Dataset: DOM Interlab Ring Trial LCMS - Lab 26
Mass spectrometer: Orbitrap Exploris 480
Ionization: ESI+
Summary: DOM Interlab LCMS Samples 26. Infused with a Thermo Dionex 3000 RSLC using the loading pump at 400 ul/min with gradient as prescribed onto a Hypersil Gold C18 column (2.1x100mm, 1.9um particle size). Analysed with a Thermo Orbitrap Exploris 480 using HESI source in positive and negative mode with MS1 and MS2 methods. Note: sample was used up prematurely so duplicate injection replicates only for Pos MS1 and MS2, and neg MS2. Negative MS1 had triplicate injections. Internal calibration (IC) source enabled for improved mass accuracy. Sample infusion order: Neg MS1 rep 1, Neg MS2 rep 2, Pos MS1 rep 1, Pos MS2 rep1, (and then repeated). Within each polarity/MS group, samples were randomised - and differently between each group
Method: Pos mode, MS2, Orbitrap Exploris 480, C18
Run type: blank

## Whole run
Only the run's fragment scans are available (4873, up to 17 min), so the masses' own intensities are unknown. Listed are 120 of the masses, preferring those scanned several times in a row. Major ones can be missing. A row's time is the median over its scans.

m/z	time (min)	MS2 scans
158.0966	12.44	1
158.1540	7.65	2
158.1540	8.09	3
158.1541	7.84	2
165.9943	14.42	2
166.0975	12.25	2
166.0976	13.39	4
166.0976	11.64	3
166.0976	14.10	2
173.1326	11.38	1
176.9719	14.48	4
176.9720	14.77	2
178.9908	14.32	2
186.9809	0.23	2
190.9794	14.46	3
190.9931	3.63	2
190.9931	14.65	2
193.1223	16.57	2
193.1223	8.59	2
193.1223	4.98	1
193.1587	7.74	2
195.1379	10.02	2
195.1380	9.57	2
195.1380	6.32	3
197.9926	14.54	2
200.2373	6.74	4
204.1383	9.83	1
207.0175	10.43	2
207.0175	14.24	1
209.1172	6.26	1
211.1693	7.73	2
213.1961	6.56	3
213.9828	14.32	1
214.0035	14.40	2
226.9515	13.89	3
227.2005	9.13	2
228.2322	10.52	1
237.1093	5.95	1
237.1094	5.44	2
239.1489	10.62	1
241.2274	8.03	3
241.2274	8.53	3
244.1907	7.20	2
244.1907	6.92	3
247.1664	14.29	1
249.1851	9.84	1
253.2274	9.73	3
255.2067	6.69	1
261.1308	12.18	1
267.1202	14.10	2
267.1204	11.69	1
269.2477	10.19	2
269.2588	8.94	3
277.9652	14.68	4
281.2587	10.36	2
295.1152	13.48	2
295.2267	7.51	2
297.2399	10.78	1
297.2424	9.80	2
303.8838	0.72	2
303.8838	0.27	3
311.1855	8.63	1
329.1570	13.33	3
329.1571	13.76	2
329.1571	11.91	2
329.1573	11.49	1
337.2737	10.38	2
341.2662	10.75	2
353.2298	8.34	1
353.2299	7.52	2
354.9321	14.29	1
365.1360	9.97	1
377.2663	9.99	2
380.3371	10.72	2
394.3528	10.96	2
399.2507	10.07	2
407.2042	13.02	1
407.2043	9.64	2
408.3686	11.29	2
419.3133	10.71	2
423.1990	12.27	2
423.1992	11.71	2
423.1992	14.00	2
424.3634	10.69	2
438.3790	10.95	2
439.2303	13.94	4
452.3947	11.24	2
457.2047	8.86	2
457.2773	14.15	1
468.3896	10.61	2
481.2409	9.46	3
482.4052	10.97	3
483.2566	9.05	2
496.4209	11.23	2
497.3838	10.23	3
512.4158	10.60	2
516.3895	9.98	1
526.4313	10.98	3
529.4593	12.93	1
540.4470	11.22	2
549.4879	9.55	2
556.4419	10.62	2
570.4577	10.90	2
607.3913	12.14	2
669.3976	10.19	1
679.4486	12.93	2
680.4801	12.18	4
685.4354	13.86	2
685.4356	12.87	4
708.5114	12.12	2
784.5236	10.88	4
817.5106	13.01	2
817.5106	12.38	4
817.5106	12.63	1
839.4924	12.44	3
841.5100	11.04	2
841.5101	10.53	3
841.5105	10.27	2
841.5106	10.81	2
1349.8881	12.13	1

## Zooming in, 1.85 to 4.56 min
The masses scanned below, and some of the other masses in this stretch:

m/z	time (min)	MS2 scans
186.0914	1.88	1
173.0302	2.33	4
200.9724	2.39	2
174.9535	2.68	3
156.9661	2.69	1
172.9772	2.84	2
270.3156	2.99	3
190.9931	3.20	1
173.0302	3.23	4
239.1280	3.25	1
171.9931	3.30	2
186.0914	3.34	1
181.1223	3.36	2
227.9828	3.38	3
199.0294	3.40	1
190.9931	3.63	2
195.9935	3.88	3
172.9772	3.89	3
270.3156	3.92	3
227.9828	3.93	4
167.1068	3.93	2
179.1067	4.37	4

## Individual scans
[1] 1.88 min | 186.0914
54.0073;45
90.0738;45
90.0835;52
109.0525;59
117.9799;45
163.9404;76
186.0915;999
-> Tentative composition C12H12NO+.

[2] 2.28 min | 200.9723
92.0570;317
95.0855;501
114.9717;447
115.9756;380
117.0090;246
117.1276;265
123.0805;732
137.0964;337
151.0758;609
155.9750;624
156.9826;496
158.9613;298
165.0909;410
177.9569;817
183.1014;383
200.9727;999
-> Reads as iron adduct ion (FeC5H7NO4+). Confidence 0.69.

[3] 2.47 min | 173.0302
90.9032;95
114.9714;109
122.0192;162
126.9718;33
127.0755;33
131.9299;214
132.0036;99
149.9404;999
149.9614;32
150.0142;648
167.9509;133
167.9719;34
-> Reads as inorganic or metal-containing ion. This scan alone may not settle the call. Confidence 0.78.

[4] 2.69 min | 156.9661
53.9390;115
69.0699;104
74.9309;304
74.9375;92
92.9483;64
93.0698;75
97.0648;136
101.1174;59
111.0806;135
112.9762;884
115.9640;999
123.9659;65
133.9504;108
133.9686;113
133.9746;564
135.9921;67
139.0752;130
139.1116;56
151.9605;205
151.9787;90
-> Reads as inorganic or metal-containing ion. Confidence 0.80.

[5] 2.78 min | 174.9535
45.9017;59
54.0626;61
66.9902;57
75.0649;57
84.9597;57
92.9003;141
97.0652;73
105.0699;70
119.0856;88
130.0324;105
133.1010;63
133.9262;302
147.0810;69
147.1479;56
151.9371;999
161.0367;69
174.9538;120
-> Reads as inorganic or metal-containing ion. Confidence 0.80.

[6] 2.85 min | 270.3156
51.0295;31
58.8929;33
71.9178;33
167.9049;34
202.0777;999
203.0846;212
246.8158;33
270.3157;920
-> Tentative composition C18H40N+. Much of the strong signal is not assigned to this ion.

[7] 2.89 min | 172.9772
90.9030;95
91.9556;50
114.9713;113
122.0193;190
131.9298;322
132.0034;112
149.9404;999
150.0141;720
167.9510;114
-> Reads as inorganic or metal-containing ion. Confidence 0.80.

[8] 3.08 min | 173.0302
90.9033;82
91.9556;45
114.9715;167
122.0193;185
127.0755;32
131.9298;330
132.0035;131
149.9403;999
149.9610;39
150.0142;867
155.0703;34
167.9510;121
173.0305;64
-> Reads as inorganic or metal-containing ion. This scan alone may not settle the call. Confidence 0.78.

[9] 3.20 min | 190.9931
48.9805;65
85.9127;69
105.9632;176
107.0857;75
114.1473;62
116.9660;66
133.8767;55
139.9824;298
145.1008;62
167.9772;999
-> Reads as inorganic or metal-containing ion. Confidence 0.80.

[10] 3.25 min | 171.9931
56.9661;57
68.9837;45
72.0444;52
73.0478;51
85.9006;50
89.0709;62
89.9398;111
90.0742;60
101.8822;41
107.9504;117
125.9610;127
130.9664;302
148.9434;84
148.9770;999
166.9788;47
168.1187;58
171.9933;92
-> Reads as inorganic or metal-containing ion. Confidence 0.80.

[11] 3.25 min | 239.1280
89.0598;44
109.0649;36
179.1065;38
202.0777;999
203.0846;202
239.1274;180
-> Tentative composition C13H19O4+. This spectrum alone may not be enough to confirm it. Much of the strong signal is not assigned to this ion.

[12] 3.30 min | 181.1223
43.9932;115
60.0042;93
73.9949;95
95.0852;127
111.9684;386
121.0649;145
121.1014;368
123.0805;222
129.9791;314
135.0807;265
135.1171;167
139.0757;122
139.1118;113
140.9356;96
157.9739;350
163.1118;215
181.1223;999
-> Mass differences fit H2O to 163.1118, CH2O2 to 135.1171, C2H6O to 135.0807, C2H4O2 to 121.1014. C11H17O2+; most likely C11H16O2 as [M+H]+. No structure assigned. Confidence 0.72.
Structure candidates for C11H16O2 [M+H]+, most likely first: Dihydroactinidiolide, CC1(C)CCCC2(C)OC(=O)C=C12 (0.18) | not listed (0.82)

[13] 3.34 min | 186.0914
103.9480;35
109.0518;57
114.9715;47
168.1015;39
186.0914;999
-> C12H12NO+; most likely C12H11NO as [M+H]+. No structure assigned.

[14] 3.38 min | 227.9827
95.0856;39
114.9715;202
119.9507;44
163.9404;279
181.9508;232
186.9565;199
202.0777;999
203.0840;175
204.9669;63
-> Reads as inorganic or metal-containing ion. Confidence 0.80.

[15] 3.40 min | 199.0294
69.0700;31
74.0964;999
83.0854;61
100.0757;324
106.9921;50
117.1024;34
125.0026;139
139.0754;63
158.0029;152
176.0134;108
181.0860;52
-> Unassigned.

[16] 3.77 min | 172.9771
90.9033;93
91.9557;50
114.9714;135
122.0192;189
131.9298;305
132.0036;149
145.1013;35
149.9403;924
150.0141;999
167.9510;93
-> Reads as inorganic or metal-containing ion. Confidence 0.80.

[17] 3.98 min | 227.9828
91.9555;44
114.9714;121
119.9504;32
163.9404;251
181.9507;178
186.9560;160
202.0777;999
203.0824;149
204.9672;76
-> Reads as inorganic or metal-containing ion. Confidence 0.80.

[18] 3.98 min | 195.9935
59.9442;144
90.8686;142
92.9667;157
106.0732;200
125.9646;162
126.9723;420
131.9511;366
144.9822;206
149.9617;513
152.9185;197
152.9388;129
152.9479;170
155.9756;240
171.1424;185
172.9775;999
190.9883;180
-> Reads as inorganic or metal-containing ion. Confidence 0.80.

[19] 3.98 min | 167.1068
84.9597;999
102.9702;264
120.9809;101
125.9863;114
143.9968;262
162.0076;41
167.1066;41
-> Tentative composition C10H15O2+. Much of the strong signal is not assigned to this ion.

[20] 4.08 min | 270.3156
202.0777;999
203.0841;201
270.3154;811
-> Tentative composition C18H40N+. Much of the strong signal is not assigned to this ion.

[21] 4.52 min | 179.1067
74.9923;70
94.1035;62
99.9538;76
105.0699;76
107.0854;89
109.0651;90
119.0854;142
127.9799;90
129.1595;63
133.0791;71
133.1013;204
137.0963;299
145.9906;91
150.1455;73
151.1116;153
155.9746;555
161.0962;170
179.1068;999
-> Mass differences fit H2O to 161.0962, CO to 151.1116, C2H2O to 137.0963, CH2O2 to 133.1013. Ion formula C11H15O2+; adduct and structure open. Confidence 0.99.

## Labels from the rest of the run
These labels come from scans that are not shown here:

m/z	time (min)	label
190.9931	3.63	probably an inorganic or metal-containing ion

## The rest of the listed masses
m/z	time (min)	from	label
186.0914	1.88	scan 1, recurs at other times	tentatively C12H12NO+ (perhaps background, or a peak's tail)
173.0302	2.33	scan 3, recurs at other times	probably an inorganic or metal-containing ion (perhaps background, or a peak's tail)
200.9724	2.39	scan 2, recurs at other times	probably an iron adduct ion (perhaps background, or a peak's tail)
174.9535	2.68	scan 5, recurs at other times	probably an inorganic or metal-containing ion (perhaps background, or a peak's tail)
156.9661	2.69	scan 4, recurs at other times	probably an inorganic or metal-containing ion (perhaps background, or a peak's tail)
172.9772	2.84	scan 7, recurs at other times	probably an inorganic or metal-containing ion (perhaps background, or a peak's tail)
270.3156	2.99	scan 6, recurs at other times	tentatively C18H40N+ (the spectrum may be mixed) (perhaps background, or a peak's tail)
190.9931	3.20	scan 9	probably an inorganic or metal-containing ion
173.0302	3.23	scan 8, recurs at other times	probably an inorganic or metal-containing ion (perhaps background, or a peak's tail)
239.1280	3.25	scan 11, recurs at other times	tentatively C13H19O4+ (the spectrum may be mixed) (perhaps background, or a peak's tail)
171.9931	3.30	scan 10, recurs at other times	probably an inorganic or metal-containing ion (perhaps background, or a peak's tail)
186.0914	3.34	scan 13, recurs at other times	probably C12H11NO [M+H]+ (perhaps background, or a peak's tail)
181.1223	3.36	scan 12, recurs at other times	probably C11H16O2 [M+H]+ (perhaps background, or a peak's tail)
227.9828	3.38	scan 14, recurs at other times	probably an inorganic or metal-containing ion (perhaps background, or a peak's tail)
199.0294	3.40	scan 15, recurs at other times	not assigned (perhaps background, or a peak's tail)
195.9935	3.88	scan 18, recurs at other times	probably an inorganic or metal-containing ion (perhaps background, or a peak's tail)
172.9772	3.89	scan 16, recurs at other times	probably an inorganic or metal-containing ion (perhaps background, or a peak's tail)
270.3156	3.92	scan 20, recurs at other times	tentatively C18H40N+ (the spectrum may be mixed) (perhaps background, or a peak's tail)
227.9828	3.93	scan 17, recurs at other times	probably an inorganic or metal-containing ion (perhaps background, or a peak's tail)
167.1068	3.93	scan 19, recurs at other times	tentatively C10H15O2+ (the spectrum may be mixed) (perhaps background, or a peak's tail)
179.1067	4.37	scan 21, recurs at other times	C11H15O2+ (perhaps background, or a peak's tail)